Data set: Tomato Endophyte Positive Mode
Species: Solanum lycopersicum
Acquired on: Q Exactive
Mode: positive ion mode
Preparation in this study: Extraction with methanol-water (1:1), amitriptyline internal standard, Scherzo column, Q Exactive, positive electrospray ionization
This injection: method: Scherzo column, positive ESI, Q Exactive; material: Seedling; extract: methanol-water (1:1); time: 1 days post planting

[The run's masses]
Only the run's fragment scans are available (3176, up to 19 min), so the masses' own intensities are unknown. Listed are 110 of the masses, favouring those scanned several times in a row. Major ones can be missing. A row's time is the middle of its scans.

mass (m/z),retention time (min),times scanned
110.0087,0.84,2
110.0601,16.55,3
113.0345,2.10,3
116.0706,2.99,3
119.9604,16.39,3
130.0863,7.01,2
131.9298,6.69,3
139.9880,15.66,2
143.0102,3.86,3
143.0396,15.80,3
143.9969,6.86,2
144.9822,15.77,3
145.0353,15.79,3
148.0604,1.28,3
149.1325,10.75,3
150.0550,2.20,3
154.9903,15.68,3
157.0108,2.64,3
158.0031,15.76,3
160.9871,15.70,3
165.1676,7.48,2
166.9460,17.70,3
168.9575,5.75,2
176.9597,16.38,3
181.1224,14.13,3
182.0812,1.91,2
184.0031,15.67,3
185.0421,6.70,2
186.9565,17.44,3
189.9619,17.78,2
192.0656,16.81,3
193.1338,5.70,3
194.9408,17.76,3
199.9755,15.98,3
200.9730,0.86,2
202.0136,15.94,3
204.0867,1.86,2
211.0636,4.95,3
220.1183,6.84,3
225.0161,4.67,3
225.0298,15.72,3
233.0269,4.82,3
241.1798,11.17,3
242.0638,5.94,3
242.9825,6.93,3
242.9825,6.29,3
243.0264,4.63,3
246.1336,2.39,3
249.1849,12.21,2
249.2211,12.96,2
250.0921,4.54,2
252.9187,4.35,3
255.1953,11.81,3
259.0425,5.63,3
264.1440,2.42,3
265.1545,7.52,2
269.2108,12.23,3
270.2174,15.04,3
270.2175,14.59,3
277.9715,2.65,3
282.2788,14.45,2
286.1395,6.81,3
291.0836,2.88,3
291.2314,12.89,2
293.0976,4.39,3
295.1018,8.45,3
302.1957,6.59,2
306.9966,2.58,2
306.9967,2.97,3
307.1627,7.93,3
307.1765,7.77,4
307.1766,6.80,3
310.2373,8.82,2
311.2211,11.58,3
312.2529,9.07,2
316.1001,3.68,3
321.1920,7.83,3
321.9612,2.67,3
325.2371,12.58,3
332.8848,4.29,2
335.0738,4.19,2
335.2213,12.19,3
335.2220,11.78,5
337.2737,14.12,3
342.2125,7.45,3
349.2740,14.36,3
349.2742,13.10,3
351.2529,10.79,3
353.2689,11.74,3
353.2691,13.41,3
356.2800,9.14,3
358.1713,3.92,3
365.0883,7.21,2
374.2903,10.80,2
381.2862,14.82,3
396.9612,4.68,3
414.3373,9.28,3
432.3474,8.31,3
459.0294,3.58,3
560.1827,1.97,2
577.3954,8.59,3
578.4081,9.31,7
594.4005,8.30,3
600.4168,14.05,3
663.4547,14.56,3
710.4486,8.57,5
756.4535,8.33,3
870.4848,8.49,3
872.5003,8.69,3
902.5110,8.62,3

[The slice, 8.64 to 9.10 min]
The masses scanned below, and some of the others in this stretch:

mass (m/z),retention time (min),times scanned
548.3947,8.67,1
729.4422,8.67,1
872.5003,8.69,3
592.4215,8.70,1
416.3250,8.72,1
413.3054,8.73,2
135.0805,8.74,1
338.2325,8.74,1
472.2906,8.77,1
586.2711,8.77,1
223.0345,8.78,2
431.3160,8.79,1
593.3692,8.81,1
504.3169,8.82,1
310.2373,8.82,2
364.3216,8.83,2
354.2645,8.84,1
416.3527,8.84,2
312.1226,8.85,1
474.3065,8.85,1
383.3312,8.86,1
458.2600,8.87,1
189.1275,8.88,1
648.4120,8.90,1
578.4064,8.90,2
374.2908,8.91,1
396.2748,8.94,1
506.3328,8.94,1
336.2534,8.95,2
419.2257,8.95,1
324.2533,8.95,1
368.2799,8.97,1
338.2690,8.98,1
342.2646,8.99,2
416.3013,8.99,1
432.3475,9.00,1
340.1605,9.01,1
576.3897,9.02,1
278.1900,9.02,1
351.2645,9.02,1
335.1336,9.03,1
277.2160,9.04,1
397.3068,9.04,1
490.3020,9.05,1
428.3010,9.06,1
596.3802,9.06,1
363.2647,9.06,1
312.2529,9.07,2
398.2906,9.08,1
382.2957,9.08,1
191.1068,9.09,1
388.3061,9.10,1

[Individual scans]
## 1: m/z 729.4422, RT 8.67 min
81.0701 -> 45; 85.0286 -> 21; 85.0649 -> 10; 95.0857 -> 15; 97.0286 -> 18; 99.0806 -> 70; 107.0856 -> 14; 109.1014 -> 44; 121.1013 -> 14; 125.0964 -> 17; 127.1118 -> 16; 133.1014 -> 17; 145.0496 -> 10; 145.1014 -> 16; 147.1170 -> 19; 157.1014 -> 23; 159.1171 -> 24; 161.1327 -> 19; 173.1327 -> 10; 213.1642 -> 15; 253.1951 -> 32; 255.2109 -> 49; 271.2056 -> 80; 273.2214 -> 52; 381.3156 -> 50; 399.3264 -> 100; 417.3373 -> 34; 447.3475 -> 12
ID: Composition C38H65O13+; not identified further.
Peaks:
81.0701 C6H9+
85.0286 C4H5O2+
85.0649 C5H9O+
95.0857 C7H11+
97.0286 C5H5O2+
99.0806 C6H11O+
107.0856 C8H11+
109.1014 C8H13+
121.1013 C9H13+
125.0964 C8H13O+
127.1118 C8H15O+
133.1014 C10H13+
145.0496 C6H9O4+
145.1014 C11H13+
147.1170 C11H15+
157.1014 C12H13+
159.1171 C12H15+
161.1327 C12H17+
173.1327 C13H17+
213.1642 C16H21+
253.1951 C19H25+
255.2109 C19H27+
271.2056 C19H27O+
273.2214 C19H29O+
381.3156 C27H41O+
399.3264 C27H43O2+
417.3373 C27H45O3+
447.3475 C28H47O4+

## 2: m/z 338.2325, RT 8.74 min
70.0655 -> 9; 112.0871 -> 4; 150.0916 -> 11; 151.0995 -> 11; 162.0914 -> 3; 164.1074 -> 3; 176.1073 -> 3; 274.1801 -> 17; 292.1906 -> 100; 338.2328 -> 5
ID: Composition C19H32NO4+; not identified further.
Peaks:
70.0655 C4H8N+
150.0916 C9H12NO+
151.0995 C9H13NO+•
274.1801 C17H24NO2+
292.1906 C17H26NO3+
338.2328 C19H32NO4+ precursor

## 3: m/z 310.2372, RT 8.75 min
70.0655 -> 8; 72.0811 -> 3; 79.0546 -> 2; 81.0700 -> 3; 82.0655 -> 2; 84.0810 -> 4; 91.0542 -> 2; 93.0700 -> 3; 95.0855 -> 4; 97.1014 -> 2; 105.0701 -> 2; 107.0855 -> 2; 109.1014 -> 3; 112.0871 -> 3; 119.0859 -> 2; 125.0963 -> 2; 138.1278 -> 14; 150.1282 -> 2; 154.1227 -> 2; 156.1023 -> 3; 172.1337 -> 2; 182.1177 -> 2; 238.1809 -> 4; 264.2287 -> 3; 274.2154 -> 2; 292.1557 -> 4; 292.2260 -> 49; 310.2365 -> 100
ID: Composition C18H32NO3+; not identified further.
Peaks:
70.0655 C4H8N+
72.0811 C4H10N+
79.0546 C6H7+
81.0700 C6H9+
84.0810 C5H10N+
91.0542 C7H7+
93.0700 C7H9+
95.0855 C7H11+
107.0855 C8H11+
109.1014 C8H13+
138.1278 C9H16N+
150.1282 C10H16N+
154.1227 C9H16NO+
156.1023 C8H14NO2+
238.1809 C14H24NO2+
292.2260 C18H30NO2+
310.2365 C18H32NO3+ precursor

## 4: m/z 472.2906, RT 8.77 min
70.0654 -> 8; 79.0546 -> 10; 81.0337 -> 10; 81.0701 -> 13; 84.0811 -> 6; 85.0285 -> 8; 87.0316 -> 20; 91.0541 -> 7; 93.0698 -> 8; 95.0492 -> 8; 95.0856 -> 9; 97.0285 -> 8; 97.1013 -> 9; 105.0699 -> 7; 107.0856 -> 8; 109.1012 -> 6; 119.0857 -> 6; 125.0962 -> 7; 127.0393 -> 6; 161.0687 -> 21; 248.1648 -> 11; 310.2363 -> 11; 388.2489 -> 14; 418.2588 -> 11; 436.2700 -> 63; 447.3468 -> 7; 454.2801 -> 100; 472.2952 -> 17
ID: Composition C24H42NO8+; not identified further.
Peaks:
70.0654 C4H8N+
79.0546 C6H7+
81.0337 C5H5O+
81.0701 C6H9+
84.0811 C5H10N+
85.0285 C4H5O2+
91.0541 C7H7+
93.0698 C7H9+
95.0492 C6H7O+
95.0856 C7H11+
97.0285 C5H5O2+
97.1013 C7H13+
105.0699 C8H9+
107.0856 C8H11+
109.1012 C8H13+
119.0857 C9H11+
125.0962 C8H13O+
127.0393 C6H7O3+
248.1648 C15H22NO2+
388.2489 C23H34NO4+
418.2588 C24H36NO5+
436.2700 C24H38NO6+
454.2801 C24H40NO7+
472.2952 C24H42NO8+ precursor

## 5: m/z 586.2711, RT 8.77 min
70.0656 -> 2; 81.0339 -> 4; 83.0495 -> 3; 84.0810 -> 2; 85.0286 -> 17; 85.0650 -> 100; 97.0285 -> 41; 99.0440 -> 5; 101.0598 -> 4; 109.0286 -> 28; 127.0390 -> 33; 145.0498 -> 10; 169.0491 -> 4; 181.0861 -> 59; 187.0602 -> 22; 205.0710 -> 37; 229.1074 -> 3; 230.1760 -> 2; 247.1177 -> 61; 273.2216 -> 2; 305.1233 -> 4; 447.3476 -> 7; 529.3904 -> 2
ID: Likely formula C24H40O15 ([M+NH4]+, ion C24H44NO15+).
Peaks:
85.0286 C4H5O2+
85.0650 C5H9O+
97.0285 C5H5O2+
99.0440 C5H7O2+
109.0286 C6H5O2+
127.0390 C6H7O3+
145.0498 C6H9O4+
181.0861 C10H13O3+
187.0602 C8H11O5+
205.0710 C8H13O6+
247.1177 C11H19O6+

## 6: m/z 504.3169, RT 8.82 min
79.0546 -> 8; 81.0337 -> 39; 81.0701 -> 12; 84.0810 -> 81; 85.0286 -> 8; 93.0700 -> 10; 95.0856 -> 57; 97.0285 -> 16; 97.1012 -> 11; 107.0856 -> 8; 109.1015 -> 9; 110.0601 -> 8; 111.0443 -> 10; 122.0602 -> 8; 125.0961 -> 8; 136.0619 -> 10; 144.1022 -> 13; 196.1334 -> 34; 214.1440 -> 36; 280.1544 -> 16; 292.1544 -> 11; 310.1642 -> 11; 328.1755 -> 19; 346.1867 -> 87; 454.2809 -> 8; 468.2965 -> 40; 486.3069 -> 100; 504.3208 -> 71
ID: Precursor loses H2O to 486.3069, 2 H2O to 468.2965. Low-mass fragments fit 144.1022 C7H14NO2+, 136.0619 C5H6N5+, 125.0961 C8H13O+, 122.0602 C7H8NO+, 111.0443 C6H7O2+, 110.0601 C6H8NO+, 109.1015 C8H13+, 107.0856 C8H11+, 97.1012 C7H13+, 97.0285 C5H5O2+, 95.0856 C7H11+, 93.0700 C7H9+, 85.0286 C4H5O2+, 84.0810 C5H10N+, 81.0701 C6H9+, 81.0337 C5H5O+, 79.0546 C6H7+. Commonly read as 84.0810 (lysine or pipecolate immonium), though other structures fit. Candidate ion formulas, none certain: C26H42N5O5+ 0.14.

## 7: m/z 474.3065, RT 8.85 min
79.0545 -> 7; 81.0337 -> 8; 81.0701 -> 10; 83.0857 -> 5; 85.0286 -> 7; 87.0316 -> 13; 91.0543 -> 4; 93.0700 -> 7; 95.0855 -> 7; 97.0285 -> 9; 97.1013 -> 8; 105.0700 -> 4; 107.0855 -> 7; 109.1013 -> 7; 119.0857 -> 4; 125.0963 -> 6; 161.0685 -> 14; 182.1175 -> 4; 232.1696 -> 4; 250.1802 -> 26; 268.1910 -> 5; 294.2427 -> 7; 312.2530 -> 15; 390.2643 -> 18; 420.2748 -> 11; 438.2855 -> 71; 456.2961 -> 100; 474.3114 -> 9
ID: Composition C24H44NO8+; not identified further.
Peaks:
79.0545 C6H7+
81.0337 C5H5O+
81.0701 C6H9+
83.0857 C6H11+
85.0286 C4H5O2+
91.0543 C7H7+
93.0700 C7H9+
95.0855 C7H11+
97.0285 C5H5O2+
97.1013 C7H13+
105.0700 C8H9+
107.0855 C8H11+
109.1013 C8H13+
119.0857 C9H11+
125.0963 C8H13O+
182.1175 C10H16NO2+
232.1696 C15H22NO+
250.1802 C15H24NO2+
268.1910 C15H26NO3+
294.2427 C18H32NO2+
312.2530 C18H34NO3+
390.2643 C23H36NO4+
420.2748 C24H38NO5+
438.2855 C24H40NO6+
456.2961 C24H42NO7+
474.3114 C24H44NO8+ precursor

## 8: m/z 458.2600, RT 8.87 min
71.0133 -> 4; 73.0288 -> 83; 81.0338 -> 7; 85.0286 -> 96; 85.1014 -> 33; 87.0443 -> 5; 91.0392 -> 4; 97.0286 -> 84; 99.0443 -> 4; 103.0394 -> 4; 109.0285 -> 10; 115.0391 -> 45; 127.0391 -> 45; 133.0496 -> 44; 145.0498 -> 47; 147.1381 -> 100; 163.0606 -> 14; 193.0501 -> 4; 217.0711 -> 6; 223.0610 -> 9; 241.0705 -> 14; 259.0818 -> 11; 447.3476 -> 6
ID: Likely formula C19H36O11 ([M+NH4]+, ion C19H40NO11+).
Peaks:
73.0288 C3H5O2+
81.0338 C5H5O+
85.0286 C4H5O2+
85.1014 C6H13+
87.0443 C4H7O2+
97.0286 C5H5O2+
99.0443 C5H7O2+
109.0285 C6H5O2+
115.0391 C5H7O3+
127.0391 C6H7O3+
133.0496 C5H9O4+
145.0498 C6H9O4+
147.1381 C8H19O2+
163.0606 C6H11O5+
193.0501 C10H9O4+
217.0711 C9H13O6+
223.0610 C11H11O5+
241.0705 C11H13O6+
Candidates for C19H36O11 [M+NH4]+, with the chance of each:
0.10 CCCCCCOCCOC1OC(COC2OCC(O)C(O)C2O)C(O)C(O)C1O (in silico)
0.90 not listed

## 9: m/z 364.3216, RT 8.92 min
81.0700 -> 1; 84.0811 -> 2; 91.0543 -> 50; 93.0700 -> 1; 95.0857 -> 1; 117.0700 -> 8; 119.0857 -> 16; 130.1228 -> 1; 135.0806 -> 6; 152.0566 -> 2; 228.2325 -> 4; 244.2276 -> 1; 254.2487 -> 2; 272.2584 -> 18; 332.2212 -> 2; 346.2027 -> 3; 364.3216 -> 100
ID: Composition C23H42NO2+; not identified further.
Peaks:
91.0543 C7H7+
117.0700 C9H9+
119.0857 C9H11+
135.0806 C9H11O+
228.2325 C14H30NO+
254.2487 C16H32NO+
272.2584 C16H34NO2+
364.3216 C23H42NO2+ precursor

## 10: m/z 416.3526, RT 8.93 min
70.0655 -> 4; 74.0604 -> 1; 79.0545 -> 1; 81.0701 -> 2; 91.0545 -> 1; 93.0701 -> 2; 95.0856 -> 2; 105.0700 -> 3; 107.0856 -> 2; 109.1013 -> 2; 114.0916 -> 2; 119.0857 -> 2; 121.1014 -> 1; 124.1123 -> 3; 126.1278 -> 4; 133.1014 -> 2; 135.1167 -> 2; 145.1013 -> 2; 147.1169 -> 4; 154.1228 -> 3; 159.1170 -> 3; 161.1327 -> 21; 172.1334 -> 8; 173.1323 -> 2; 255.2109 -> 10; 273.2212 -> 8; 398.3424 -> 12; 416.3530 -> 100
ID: [M+H]+ of C27H45NO2. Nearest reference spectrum Tomatidine, CC1CCC2(NC1)OC1CC3C4CCC5CC(O)CCC5(C)C4CCC3(C)C1C2C; the fit is partial, so an isomer is as likely.
Peaks:
70.0655 C4H8N+
79.0545 C6H7+
81.0701 C6H9+
91.0545 C7H7+
93.0701 C7H9+
95.0856 C7H11+
105.0700 C8H9+
107.0856 C8H11+
109.1013 C8H13+
114.0916 C6H12NO+
119.0857 C9H11+
121.1014 C9H13+
124.1123 C8H14N+
126.1278 C8H16N+
133.1014 C10H13+
135.1167 C10H15+
145.1013 C11H13+
147.1169 C11H15+
159.1170 C12H15+
161.1327 C12H17+
173.1323 C13H17+
255.2109 C19H27+
273.2212 C19H29O+
398.3424 C27H44NO+
416.3530 C27H46NO2+ precursor

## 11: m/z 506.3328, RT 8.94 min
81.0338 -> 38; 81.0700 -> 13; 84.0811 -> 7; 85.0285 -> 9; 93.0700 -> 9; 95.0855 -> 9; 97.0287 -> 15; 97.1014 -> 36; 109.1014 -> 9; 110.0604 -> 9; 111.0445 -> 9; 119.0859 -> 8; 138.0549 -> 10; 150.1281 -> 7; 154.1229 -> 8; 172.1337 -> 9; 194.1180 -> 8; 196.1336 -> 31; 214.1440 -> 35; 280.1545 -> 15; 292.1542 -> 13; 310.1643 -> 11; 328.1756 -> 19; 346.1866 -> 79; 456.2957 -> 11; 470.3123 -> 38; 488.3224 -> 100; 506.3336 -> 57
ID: Precursor loses H2O to 488.3224, 2 H2O to 470.3123. Low-mass fragments fit 172.1337 C9H18NO2+, 154.1229 C9H16NO+, 150.1281 C10H16N+, 138.0549 C7H8NO2+, 119.0859 C9H11+, 111.0445 C6H7O2+, 110.0604 C6H8NO+, 109.1014 C8H13+, 97.1014 C7H13+, 97.0287 C5H5O2+, 95.0855 C7H11+, 93.0700 C7H9+, 85.0285 C4H5O2+, 84.0811 C5H10N+, 81.0700 C6H9+, 81.0338 C5H5O+.

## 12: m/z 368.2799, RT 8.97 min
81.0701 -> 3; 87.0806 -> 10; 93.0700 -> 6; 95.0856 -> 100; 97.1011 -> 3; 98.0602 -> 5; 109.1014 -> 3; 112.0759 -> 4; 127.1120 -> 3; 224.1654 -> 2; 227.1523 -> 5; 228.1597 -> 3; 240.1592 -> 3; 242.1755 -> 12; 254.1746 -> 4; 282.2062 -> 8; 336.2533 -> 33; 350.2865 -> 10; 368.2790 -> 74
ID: Composition C21H38NO4+; not identified further.
Peaks:
87.0806 C5H11O+
93.0700 C7H9+
95.0856 C7H11+
98.0602 C5H8NO+
242.1755 C13H24NO3+
254.1746 C14H24NO3+
282.2062 C16H28NO3+
336.2533 C20H34NO3+
368.2790 C21H38NO4+ precursor

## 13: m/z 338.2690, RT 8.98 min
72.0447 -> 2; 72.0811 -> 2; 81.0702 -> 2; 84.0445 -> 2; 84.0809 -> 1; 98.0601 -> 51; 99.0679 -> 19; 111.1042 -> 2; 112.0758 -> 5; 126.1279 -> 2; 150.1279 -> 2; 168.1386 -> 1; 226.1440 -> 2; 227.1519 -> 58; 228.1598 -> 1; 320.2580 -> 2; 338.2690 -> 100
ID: Composition C20H36NO3+; not identified further.
Peaks:
98.0601 C5H8NO+
112.0758 C6H10NO+
226.1440 C12H20NO3+
320.2580 C20H34NO2+
338.2690 C20H36NO3+ precursor

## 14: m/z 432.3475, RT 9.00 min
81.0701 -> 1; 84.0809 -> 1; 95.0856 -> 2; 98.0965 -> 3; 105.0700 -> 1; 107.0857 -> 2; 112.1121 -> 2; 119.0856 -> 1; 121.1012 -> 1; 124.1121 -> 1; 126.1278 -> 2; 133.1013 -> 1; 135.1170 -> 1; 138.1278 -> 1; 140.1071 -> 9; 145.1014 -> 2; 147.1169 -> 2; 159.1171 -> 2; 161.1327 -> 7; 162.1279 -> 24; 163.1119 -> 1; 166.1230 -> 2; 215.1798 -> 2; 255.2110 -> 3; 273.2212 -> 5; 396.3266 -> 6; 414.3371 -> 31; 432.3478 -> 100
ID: Likely formula C27H45NO3 ([M+H]+, ion C27H46NO3+). Likely class: Steroids and steroid derivatives.
Peaks:
81.0701 C6H9+
95.0856 C7H11+
98.0965 C6H12N+
105.0700 C8H9+
107.0857 C8H11+
112.1121 C7H14N+
121.1012 C9H13+
126.1278 C8H16N+
133.1013 C10H13+
138.1278 C9H16N+
140.1071 C8H14NO+
145.1014 C11H13+
147.1169 C11H15+
159.1171 C12H15+
161.1327 C12H17+
162.1279 C11H16N+
166.1230 C10H16NO+
215.1798 C16H23+
255.2110 C19H27+
273.2212 C19H29O+
396.3266 C27H42NO+
414.3371 C27H44NO2+
432.3478 C27H46NO3+ precursor

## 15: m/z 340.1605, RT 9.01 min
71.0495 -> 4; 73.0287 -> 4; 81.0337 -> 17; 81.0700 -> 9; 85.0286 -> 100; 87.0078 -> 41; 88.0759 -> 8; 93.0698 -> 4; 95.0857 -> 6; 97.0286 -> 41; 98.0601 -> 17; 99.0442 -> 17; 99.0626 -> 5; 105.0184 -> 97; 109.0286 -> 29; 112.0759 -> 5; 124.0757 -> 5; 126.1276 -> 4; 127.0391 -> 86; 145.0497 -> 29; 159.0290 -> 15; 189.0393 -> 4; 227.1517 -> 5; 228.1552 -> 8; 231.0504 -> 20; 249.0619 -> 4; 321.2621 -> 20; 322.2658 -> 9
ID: Likely formula C13H22O9 ([M+NH4]+, ion C13H26NO9+).
Peaks:
71.0495 C4H7O+
73.0287 C3H5O2+
81.0337 C5H5O+
81.0700 C6H9+
85.0286 C4H5O2+
87.0078 C3H3O3+
95.0857 C7H11+
97.0286 C5H5O2+
99.0442 C5H7O2+
105.0184 C3H5O4+
109.0286 C6H5O2+
127.0391 C6H7O3+
145.0497 C6H9O4+
159.0290 C6H7O5+
Candidates for C13H22O9 [M+NH4]+, with the chance of each:
0.11 CCCCOC1OC(COC(=O)CC(=O)O)C(O)C(O)C1O (in silico)
0.03 CC(C)COC1OC(COC(=O)CC(=O)O)C(O)C(O)C1O (in silico)
0.86 not listed

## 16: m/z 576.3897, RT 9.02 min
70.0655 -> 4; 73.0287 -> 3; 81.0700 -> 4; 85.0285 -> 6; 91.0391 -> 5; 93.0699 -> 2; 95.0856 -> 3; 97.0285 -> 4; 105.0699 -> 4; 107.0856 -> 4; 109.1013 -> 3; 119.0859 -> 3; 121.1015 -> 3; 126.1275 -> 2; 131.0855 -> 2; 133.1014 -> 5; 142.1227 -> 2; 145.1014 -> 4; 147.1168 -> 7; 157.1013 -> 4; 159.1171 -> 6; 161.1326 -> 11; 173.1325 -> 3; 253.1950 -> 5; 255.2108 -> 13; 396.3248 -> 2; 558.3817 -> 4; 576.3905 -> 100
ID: Composition C33H54NO7+; not identified further. Likely class: Steroids and steroid derivatives.
Peaks:
70.0655 C4H8N+
73.0287 C3H5O2+
81.0700 C6H9+
85.0285 C4H5O2+
91.0391 C3H7O3+
93.0699 C7H9+
95.0856 C7H11+
97.0285 C5H5O2+
105.0699 C8H9+
107.0856 C8H11+
109.1013 C8H13+
119.0859 C9H11+
121.1015 C9H13+
126.1275 C8H16N+
131.0855 C10H11+
133.1014 C10H13+
142.1227 C8H16NO+
145.1014 C11H13+
147.1168 C11H15+
157.1013 C12H13+
159.1171 C12H15+
161.1326 C12H17+
173.1325 C13H17+
253.1950 C19H25+
255.2108 C19H27+
396.3248 C27H42NO+
558.3817 C33H52NO6+
576.3905 C33H54NO7+ precursor

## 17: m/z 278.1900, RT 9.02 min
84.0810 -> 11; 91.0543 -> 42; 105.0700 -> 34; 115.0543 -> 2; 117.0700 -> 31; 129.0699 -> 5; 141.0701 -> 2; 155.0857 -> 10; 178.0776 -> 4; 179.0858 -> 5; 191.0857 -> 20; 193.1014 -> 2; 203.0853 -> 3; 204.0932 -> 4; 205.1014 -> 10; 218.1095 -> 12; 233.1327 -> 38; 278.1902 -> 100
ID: [M+H]+, C20H23N, CN(C)CCC=C1c2ccccc2CCc2ccccc21, Amitriptyline [level 2].
Peaks:
84.0810 C5H10N+
91.0543 C7H7+ benzyl/tropylium
105.0700 C8H9+
115.0543 C9H7+
117.0700 C9H9+
129.0699 C10H9+
141.0701 C11H9+
155.0857 C12H11+
179.0858 C14H11+
191.0857 C15H11+
193.1014 C15H13+
205.1014 C16H13+
218.1095 C17H14+•
233.1327 C18H17+
278.1902 C20H24N+ precursor

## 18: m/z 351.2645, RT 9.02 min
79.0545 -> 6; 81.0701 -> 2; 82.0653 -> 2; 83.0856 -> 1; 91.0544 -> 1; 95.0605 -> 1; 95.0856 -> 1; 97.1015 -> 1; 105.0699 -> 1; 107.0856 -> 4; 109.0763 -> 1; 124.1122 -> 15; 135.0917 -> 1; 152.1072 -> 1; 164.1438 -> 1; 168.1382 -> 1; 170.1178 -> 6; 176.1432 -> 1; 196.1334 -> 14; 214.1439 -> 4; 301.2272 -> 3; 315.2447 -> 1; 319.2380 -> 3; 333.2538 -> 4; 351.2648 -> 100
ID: Composition C20H35N2O3+; not identified further.
Peaks:
79.0545 C6H7+
81.0701 C6H9+
82.0653 C5H8N+
83.0856 C6H11+
91.0544 C7H7+
95.0605 C5H7N2+
95.0856 C7H11+
97.1015 C7H13+
105.0699 C8H9+
107.0856 C8H11+
109.0763 C6H9N2+
124.1122 C8H14N+
152.1072 C9H14NO+
164.1438 C11H18N+
168.1382 C10H18NO+
170.1178 C9H16NO2+
176.1432 C12H18N+
196.1334 C11H18NO2+
214.1439 C11H20NO3+
301.2272 C19H29N2O+
315.2447 C20H31N2O+
319.2380 C19H31N2O2+
333.2538 C20H33N2O2+
351.2648 C20H35N2O3+ precursor

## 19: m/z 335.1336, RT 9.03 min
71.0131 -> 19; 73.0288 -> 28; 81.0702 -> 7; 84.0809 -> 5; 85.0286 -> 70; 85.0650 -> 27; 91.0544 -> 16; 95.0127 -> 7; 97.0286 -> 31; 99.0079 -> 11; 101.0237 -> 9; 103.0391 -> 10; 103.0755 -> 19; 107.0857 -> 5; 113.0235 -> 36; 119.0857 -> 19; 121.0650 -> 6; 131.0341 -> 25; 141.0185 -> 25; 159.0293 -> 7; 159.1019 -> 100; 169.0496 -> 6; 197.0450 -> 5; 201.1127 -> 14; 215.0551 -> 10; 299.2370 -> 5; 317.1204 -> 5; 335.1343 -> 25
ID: Composition C14H23O9+; not identified further.
Peaks:
71.0131 C3H3O2+
73.0288 C3H5O2+
81.0702 C6H9+
85.0286 C4H5O2+
85.0650 C5H9O+
91.0544 C7H7+
95.0127 C5H3O2+
97.0286 C5H5O2+
99.0079 C4H3O3+
101.0237 C4H5O3+
103.0391 C4H7O3+
103.0755 C5H11O2+
107.0857 C8H11+
113.0235 C5H5O3+
119.0857 C9H11+
121.0650 C8H9O+
131.0341 C5H7O4+
141.0185 C6H5O4+
159.0293 C6H7O5+
159.1019 C8H15O3+
169.0496 C8H9O4+
201.1127 C10H17O4+
215.0551 C9H11O6+
335.1343 C14H23O9+ precursor

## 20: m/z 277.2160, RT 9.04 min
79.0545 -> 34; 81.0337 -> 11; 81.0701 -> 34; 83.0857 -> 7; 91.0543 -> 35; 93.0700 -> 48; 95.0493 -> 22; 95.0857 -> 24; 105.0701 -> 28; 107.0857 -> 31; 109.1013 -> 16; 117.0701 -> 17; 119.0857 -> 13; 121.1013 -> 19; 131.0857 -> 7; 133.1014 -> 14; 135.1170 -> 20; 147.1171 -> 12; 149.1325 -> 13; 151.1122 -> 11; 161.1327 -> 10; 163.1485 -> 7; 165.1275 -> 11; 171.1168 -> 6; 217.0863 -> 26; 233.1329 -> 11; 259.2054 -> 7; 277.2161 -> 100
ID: Precursor loses H2O to 259.2054. Low-mass fragments fit 165.1275 C11H17O+, 163.1485 C12H19+, 161.1327 C12H17+, 151.1122 C10H15O+, 149.1325 C11H17+, 147.1171 C11H15+, 135.1170 C10H15+, 133.1014 C10H13+, 131.0857 C10H11+, 121.1013 C9H13+, 119.0857 C9H11+, 117.0701 C9H9+, 109.1013 C8H13+, 107.0857 C8H11+, 105.0701 C8H9+, 95.0857 C7H11+, 95.0493 C6H7O+, 93.0700 C7H9+, 91.0543 C7H7+, 83.0857 C6H11+, 81.0701 C6H9+, 81.0337 C5H5O+, 79.0545 C6H7+. Commonly read as 91.0543 (benzyl or tropylium), though other structures fit.

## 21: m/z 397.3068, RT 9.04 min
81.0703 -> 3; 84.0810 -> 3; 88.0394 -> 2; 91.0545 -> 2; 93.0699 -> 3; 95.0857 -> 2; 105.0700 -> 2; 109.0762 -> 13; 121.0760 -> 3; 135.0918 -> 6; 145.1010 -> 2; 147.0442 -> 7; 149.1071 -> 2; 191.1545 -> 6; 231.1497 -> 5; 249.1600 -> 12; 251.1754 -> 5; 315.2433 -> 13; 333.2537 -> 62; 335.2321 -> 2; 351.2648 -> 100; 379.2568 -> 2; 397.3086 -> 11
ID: Likely formula C22H40N2O4 ([M+H]+, ion C22H41N2O4+).
Peaks:
109.0762 C6H9N2+
135.0918 C8H11N2+
147.0442 C9H7O2+
191.1545 C12H19N2+
251.1754 C14H23N2O2+
315.2433 C20H31N2O+
333.2537 C20H33N2O2+
351.2648 C20H35N2O3+
397.3086 C22H41N2O4+ precursor

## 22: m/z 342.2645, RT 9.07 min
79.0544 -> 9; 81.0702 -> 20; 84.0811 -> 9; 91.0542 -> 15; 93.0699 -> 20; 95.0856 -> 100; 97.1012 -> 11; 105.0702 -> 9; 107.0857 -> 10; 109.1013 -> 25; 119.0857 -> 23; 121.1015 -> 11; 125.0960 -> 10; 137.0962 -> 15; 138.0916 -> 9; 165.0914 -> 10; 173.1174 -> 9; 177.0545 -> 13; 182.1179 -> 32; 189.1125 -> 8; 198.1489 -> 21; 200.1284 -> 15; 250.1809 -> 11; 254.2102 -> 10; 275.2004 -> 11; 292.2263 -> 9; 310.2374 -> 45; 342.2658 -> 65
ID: Ion formula probably C19H36NO4+. This scan alone may not settle the call.
Peaks:
79.0544 C6H7+
81.0702 C6H9+
84.0811 C5H10N+
91.0542 C7H7+
93.0699 C7H9+
95.0856 C7H11+
97.1012 C7H13+
105.0702 C8H9+
107.0857 C8H11+
109.1013 C8H13+
119.0857 C9H11+
121.1015 C9H13+
125.0960 C8H13O+
137.0962 C9H13O+
138.0916 C8H12NO+
165.0914 C10H13O2+
173.1174 C9H17O3+
182.1179 C10H16NO2+
189.1125 C9H17O4+
198.1489 C11H20NO2+
200.1284 C10H18NO3+
275.2004 C18H27O2+
292.2263 C18H30NO2+
310.2374 C18H32NO3+
342.2658 C19H36NO4+ precursor

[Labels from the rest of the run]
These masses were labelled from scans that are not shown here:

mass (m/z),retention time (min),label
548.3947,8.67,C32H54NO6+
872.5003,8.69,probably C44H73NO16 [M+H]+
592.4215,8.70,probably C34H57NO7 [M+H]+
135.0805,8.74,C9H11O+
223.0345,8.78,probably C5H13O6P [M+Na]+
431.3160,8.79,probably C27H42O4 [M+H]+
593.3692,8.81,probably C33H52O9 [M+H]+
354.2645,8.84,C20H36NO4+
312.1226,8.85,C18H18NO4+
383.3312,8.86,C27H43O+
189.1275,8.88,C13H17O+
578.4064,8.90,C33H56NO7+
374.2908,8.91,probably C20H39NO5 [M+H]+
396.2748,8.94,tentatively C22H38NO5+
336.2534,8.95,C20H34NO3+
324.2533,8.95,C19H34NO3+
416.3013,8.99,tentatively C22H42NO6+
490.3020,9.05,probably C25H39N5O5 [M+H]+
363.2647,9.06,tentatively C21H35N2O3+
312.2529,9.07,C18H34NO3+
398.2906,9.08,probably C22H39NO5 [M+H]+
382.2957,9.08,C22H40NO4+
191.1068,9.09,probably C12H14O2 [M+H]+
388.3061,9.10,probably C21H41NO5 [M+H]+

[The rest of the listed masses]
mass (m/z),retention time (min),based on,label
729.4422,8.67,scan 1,C38H65O13+
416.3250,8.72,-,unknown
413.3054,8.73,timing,probably [M+H-H2O]+ of the molecule that gives 431.3160 (C27H42O4)
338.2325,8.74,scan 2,C19H32NO4+
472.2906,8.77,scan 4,C24H42NO8+
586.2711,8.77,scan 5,probably C24H40O15 [M+NH4]+
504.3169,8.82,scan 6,unknown
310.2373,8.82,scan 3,C18H32NO3+
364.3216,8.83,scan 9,C23H42NO2+
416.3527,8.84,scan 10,"tentatively Tomatidine or an isomer, C27H45NO2 [M+H]+"
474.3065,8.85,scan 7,C24H44NO8+
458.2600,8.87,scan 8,probably C19H36O11 [M+NH4]+
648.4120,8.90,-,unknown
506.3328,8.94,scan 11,unknown
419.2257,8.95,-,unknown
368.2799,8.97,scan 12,C21H38NO4+
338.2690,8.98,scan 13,C20H36NO3+
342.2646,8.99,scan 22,tentatively C19H36NO4+
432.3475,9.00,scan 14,probably C27H45NO3 [M+H]+
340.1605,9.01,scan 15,probably C13H22O9 [M+NH4]+
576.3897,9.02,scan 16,C33H54NO7+
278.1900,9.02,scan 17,"putatively Amitriptyline, C20H23N [M+H]+"
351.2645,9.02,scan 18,C20H35N2O3+
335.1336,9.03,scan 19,C14H23O9+
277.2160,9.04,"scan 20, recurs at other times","unknown (perhaps background, or a peak's tail)"
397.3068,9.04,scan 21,probably C22H40N2O4 [M+H]+
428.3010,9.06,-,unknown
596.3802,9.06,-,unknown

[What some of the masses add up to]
- At 8.79 min, 2 masses probably come from one molecule, C27H42O4: 431.3160 [M+H]+ and 413.3054 [M+H-H2O]+.